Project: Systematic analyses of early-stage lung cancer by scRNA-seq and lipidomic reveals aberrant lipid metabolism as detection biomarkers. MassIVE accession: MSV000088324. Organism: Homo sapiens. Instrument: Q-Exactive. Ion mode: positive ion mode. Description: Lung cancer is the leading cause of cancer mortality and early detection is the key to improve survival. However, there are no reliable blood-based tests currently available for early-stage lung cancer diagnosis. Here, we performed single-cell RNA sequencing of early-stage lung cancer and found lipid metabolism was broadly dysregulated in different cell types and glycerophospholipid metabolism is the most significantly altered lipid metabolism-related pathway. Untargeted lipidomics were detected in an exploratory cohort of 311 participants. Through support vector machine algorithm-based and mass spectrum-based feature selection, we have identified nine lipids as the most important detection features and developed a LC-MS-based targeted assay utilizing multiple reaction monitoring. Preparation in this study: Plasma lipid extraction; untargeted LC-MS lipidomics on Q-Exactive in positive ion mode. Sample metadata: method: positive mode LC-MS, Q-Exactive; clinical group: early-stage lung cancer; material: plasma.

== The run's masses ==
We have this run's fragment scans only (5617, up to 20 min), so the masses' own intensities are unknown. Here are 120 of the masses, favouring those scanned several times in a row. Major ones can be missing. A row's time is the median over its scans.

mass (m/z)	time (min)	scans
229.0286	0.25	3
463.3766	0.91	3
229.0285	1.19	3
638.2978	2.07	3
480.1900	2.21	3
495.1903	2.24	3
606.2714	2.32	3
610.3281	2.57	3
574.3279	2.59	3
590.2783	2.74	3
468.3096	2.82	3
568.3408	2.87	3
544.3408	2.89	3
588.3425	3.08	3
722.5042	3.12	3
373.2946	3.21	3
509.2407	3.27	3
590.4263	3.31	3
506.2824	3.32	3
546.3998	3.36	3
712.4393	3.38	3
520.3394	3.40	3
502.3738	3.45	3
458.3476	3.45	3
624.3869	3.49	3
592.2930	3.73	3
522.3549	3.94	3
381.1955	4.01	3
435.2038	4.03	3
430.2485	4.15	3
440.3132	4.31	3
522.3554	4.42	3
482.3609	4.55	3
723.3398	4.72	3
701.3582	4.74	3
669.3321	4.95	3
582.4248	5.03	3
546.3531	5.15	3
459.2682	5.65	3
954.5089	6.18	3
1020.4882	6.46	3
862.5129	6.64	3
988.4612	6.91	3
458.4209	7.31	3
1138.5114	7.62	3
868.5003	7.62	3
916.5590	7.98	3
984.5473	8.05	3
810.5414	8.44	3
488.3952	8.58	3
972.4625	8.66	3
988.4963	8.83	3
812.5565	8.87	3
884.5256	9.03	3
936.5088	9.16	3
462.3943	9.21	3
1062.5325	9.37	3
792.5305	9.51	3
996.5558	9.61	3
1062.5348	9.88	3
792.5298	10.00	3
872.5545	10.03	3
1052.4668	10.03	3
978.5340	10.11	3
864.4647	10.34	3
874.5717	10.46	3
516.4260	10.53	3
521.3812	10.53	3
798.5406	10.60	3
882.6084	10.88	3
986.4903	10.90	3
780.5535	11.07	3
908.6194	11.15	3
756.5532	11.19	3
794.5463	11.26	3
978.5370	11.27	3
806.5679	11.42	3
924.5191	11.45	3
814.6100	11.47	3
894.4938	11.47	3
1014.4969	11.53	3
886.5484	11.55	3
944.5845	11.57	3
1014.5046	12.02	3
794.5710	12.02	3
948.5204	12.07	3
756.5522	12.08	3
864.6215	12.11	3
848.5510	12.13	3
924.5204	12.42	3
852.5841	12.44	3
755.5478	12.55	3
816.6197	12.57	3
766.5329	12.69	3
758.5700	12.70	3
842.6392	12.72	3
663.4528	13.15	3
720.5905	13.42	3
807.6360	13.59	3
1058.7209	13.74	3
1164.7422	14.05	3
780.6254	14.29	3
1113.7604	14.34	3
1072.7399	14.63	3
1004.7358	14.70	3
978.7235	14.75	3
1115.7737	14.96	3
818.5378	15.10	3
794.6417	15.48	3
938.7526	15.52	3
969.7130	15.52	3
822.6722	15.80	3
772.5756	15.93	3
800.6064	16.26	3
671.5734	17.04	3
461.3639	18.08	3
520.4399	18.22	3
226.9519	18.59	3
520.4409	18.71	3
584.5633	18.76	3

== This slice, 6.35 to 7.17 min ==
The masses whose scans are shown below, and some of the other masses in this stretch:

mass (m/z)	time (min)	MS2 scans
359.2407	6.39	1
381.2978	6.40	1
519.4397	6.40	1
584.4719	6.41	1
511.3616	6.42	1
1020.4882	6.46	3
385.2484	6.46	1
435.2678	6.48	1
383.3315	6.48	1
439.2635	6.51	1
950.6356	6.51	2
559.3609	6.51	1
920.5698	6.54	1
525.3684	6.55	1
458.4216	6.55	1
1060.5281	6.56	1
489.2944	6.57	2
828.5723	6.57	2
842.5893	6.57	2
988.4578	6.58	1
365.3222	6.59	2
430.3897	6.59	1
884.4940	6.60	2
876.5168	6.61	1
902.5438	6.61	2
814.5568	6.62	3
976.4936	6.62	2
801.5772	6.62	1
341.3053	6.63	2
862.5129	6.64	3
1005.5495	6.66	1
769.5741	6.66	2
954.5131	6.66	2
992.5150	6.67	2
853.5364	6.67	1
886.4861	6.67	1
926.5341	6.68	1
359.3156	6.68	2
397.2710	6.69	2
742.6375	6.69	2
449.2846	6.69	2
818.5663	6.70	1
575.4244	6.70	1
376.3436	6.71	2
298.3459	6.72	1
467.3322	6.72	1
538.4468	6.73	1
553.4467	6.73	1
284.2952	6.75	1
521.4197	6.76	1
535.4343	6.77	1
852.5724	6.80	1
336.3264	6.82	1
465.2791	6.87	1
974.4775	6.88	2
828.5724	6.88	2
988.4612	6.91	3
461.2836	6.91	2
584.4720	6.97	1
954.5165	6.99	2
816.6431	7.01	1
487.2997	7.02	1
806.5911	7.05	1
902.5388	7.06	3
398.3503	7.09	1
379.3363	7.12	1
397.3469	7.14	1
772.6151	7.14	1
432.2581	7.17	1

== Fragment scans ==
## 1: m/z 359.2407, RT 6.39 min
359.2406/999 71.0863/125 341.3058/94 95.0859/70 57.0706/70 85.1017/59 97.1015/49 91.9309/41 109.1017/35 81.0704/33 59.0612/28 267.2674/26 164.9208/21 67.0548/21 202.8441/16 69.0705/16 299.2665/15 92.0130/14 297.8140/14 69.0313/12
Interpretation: C17H36NaO6+; most likely C17H36O6 as [M+Na]+. No structure assigned. (p = 0.88) Class: Organooxygen compounds. This ion alone may not settle the call.

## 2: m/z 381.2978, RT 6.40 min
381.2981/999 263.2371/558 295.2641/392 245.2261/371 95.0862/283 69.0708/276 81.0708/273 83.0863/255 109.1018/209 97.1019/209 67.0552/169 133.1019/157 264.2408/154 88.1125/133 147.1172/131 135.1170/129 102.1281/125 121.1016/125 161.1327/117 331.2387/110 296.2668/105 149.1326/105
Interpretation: C21H42NaO4+; most likely C21H42O4 as [M+Na]+. No structure assigned. (p = 0.75)

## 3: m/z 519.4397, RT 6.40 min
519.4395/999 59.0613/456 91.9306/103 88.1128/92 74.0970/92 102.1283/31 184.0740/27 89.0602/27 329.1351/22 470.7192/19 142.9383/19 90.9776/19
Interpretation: The ion is C31H60NaO4+. This ion alone may not settle the call.

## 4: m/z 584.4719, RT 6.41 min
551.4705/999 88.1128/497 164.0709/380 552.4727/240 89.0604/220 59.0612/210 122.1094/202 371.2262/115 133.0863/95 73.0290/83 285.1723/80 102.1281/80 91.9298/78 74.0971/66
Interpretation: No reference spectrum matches. No confident formula. By mass alone: 102.1281 C6H16N+, 89.0604 C4H9O2+, 88.1128 C5H14N+, 73.0290 C3H5O2+, 59.0612 C2H7N2+.

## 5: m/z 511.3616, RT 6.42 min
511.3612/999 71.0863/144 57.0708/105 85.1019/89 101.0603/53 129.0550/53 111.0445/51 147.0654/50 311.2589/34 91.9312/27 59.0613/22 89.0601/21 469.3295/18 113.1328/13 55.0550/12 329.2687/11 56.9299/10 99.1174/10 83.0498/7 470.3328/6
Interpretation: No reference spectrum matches. Ranked ion formulas (unconfirmed): C29H51O7+, score 0.46. By mass alone: 89.0601 C4H9O2+, 85.1019 C6H13+, 71.0863 C5H11+, 59.0613 C2H7N2+, 57.0708 C4H9+.

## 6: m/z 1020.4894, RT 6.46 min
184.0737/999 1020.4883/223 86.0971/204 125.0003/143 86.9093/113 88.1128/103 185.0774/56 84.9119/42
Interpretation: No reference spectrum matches. No confident formula. By mass alone: 88.1128 C5H14N+, 86.0971 C5H12N+.

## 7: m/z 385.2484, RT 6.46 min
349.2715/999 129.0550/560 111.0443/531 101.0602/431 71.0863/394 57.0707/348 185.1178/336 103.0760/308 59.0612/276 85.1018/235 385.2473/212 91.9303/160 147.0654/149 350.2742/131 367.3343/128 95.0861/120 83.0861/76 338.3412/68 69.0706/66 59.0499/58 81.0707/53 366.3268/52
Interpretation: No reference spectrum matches. No confident formula. Losses from the precursor: HCl to 349.2715. By mass alone: 95.0861 C7H11+, 85.1018 C6H13+, 71.0863 C5H11+, 59.0612 C2H7N2+, 57.0707 C4H9+.

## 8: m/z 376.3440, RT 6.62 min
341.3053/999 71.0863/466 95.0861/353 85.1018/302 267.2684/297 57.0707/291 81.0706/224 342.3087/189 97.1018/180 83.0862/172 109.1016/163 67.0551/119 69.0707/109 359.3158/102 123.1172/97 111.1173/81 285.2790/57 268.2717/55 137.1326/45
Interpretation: Assigned ions: 341.3053 C21H41O3+, 267.2684 C18H35O+, 95.0861 C7H11+, 85.1018 C6H13+, 81.0706 C6H9+, 71.0863 C5H11+. [M+NH4]+ of C21H42O4. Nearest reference: MG 18:0; the fit is partial. Belongs to monoacylglycerol.

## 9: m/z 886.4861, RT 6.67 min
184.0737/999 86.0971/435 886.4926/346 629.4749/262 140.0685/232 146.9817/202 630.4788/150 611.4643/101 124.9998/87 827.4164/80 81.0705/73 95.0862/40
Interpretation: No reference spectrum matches. No confident formula. By mass alone: 86.0971 C5H12N+, 81.0705 C6H9+.

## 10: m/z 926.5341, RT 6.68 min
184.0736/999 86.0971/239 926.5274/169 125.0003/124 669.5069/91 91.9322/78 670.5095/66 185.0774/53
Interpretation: Ion formula probably C50H82KNO10P+. (p = 0.50)

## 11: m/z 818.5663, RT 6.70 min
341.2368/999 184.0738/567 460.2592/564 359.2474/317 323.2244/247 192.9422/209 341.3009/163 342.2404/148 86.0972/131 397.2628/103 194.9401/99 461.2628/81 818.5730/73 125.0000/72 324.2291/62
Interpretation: The ion is best explained as C47H81NO8P+.

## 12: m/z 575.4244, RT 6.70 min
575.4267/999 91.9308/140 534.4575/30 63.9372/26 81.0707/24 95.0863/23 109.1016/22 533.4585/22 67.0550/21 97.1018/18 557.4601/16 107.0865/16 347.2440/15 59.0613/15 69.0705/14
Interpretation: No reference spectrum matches. No confident formula. By mass alone: 109.1016 C8H13+, 97.1018 C7H13+, 95.0863 C7H11+, 81.0707 C6H9+, 67.0550 C5H7+.

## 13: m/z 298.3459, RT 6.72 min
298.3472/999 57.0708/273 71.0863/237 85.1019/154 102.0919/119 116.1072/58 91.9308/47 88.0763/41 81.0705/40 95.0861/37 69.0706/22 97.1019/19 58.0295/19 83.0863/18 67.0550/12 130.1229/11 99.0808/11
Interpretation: The ion is C20H44N+. (p = 1.00)

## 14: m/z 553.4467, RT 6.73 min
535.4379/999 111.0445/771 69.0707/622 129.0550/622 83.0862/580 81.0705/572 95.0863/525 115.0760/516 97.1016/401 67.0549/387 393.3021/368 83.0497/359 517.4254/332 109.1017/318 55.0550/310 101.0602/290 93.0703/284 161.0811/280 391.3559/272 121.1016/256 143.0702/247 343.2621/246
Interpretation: Peaks explained: 535.4379 C33H59O5+, 111.0445 C6H7O2+. The ion is best explained as C33H61O6+.

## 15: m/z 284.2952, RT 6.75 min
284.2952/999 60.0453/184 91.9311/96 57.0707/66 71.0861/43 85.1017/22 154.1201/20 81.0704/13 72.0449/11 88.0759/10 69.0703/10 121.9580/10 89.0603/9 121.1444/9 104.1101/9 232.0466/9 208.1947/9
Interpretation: Fragments: 60.0453 C2H6NO+, 57.0707 C4H9+. C18H38NO+; most likely C18H37NO as [M+H]+. No structure assigned. (p = 0.97).
Chance of each structure for C18H37NO [M+H]+:
- N-hexadecylacetamide, CCCCCCCCCCCCCCCCNC(C)=O (40%)
- something else (60%)

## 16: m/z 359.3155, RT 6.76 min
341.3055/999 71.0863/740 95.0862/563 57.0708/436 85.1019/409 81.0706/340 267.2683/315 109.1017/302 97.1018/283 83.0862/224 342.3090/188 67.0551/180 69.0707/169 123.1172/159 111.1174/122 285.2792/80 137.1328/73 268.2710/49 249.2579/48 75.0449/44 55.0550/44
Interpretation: Comes out with scan 8, and together they fit one molecule, C21H42O4, as [M+NH4]+ there and [M+H]+ here. [M+H]+ of MG 18:0, C21H42O4; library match, given at the level the spectrum supports. Compound class: monoacylglycerol.

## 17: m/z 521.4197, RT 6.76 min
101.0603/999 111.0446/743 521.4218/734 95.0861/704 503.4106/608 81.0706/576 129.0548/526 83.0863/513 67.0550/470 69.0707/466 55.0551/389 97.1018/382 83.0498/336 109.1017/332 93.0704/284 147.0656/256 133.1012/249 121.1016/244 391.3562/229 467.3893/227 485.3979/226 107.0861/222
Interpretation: Fragment formulas: 503.4106 C32H55O4+, 111.0446 C6H7O2+, 101.0603 C5H9O2+, 95.0861 C7H11+. Formula only (level 4): ion C32H57O5+; adduct uncertain.

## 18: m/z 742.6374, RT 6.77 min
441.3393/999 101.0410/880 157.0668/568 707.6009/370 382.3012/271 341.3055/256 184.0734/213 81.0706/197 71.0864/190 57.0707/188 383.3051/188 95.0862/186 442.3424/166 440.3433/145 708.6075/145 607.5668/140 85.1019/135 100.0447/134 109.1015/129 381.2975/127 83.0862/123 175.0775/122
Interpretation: diacylglycerol; DG 18:0_26:6; C47H80O5; [M+NH4]+. Double-bond positions are not determined.

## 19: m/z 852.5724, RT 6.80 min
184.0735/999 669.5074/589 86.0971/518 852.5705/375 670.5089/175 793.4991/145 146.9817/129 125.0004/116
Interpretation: The ion is C45H84NNaO10P+. (p = 0.92) Class: Glycerophospholipids.

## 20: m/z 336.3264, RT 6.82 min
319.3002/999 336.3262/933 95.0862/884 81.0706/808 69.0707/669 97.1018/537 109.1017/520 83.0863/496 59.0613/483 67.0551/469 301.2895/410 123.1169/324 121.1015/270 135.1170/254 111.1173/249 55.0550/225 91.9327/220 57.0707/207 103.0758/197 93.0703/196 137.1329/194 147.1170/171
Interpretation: Peaks explained: 319.3002 C22H39O+, 95.0862 C7H11+, 81.0706 C6H9+. The ion is C22H42NO+. (p = 0.99)

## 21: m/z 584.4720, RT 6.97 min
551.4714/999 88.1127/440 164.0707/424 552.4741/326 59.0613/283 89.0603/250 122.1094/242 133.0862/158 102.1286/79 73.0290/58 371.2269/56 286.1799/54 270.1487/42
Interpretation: Ion formula probably C30H66NO9+. This spectrum alone may not be enough to confirm it.

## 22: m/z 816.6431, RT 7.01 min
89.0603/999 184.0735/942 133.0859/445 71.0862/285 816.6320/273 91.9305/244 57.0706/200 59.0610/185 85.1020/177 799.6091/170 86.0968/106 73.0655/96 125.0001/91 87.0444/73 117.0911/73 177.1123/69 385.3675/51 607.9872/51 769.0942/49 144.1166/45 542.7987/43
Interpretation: Fragment formulas: 85.1020 C6H13+, 71.0862 C5H11+, 57.0706 C4H9+. Level 3: PC 38:1 | C46H90NO8P | [M+H]+.

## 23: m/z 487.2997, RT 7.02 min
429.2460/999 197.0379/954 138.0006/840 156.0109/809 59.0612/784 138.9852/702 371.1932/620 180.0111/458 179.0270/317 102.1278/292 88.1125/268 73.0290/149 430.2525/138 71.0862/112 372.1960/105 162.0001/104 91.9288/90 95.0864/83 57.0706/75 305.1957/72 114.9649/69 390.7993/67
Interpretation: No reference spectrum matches. Ranked ion formulas (unconfirmed): C28H43N2O3S+, score 0.11. By mass alone: 102.1278 C6H16N+, 88.1125 C5H14N+, 73.0290 C3H5O2+, 71.0862 C5H11+, 59.0612 C2H7N2+.

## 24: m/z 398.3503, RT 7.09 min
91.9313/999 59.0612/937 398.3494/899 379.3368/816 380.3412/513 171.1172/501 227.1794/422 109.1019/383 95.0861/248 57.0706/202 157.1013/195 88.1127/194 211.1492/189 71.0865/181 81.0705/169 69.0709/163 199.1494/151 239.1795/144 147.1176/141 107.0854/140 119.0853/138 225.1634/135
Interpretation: Ion formula probably C28H45O+. What was isolated is the M+1 isotope of that ion. (p = 0.82)

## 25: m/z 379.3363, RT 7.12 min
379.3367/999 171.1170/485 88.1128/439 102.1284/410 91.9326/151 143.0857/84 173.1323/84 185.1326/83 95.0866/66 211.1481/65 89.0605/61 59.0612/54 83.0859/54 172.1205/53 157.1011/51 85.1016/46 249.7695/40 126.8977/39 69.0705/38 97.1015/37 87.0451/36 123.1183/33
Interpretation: The ion is C28H43+. This ion alone may not settle the call.

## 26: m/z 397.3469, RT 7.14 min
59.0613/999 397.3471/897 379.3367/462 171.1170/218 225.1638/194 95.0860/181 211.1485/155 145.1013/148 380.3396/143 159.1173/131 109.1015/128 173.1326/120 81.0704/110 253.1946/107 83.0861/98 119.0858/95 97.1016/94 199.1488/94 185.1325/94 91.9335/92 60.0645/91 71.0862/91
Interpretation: Peaks explained: 379.3367 C28H43+, 225.1638 C17H21+, 211.1485 C16H19+, 171.1170 C13H15+, 145.1013 C11H13+, 95.0860 C7H11+. The ion is C28H45O+. (p = 0.95)

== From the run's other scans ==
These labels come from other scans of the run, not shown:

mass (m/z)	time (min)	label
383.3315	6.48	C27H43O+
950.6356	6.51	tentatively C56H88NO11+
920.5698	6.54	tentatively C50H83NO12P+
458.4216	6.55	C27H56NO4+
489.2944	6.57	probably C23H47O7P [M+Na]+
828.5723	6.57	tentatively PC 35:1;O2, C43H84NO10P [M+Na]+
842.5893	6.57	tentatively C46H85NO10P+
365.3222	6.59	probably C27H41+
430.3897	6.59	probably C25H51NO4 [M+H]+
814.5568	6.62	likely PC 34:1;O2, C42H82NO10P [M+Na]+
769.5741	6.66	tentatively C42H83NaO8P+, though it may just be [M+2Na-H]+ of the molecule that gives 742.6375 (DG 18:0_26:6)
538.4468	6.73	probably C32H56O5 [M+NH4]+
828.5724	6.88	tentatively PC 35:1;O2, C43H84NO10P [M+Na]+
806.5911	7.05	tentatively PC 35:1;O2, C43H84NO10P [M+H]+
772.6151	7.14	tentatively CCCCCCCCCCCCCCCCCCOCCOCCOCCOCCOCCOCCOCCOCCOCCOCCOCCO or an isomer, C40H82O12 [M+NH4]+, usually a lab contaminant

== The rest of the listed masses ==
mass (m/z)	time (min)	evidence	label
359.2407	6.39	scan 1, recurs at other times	probably C17H36O6 [M+Na]+ (perhaps background, or a peak's tail)
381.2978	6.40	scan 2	probably C21H42O4 [M+Na]+
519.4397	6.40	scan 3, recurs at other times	probably C31H60NaO4+ (perhaps background, or a peak's tail)
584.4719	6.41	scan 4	unknown
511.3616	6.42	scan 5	unknown
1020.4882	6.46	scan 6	unknown
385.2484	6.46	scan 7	unknown
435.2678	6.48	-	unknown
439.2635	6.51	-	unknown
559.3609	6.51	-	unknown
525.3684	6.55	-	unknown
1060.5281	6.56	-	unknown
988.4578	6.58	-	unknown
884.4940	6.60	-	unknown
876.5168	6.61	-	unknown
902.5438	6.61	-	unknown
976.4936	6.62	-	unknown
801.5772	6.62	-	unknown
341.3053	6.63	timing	probably [M+H-H2O]+ of the molecule that gives 359.3156 (putatively MG 18:0)
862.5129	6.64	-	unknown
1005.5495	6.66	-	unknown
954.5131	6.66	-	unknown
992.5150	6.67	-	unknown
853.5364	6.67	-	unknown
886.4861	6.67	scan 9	unknown
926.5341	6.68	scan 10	tentatively C50H82KNO10P+
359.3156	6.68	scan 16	putatively MG 18:0, C21H42O4 [M+H]+
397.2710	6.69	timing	probably [M+K]+ of the molecule that gives 359.3156 (putatively MG 18:0)
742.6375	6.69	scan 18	DG 18:0_26:6, C47H80O5 [M+NH4]+
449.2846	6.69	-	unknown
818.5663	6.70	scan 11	C47H81NO8P+
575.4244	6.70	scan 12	unknown
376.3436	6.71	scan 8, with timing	probably [M+NH4]+ of the molecule that gives 359.3156 (putatively MG 18:0)
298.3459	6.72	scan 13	C20H44N+
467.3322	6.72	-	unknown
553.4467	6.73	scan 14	C33H61O6+
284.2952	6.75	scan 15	probably C18H37NO [M+H]+
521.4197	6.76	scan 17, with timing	probably [M+H]+ of the molecule that gives 538.4468 (C32H56O5)
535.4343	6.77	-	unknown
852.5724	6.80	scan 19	C45H84NNaO10P+
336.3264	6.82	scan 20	C22H42NO+
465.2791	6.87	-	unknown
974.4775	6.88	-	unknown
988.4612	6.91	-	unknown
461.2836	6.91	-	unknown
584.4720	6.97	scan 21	tentatively C30H66NO9+
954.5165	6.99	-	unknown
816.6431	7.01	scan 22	PC 38:1, C46H90NO8P [M+H]+
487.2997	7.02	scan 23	unknown
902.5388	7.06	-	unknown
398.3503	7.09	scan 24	perhaps an isotope peak of C28H45O+
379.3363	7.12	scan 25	probably C28H43+
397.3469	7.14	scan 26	C28H45O+
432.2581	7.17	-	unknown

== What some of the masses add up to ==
- At 6.68 min, 4 masses probably come from one molecule, putatively MG 18:0 (C21H42O4): 359.3156 [M+H]+, 376.3436 [M+NH4]+, 397.2710 [M+K]+ and 341.3053 [M+H-H2O]+.
- At 6.73 min, 2 masses probably come from one molecule, C32H56O5: 538.4468 [M+NH4]+ and 521.4197 [M+H]+.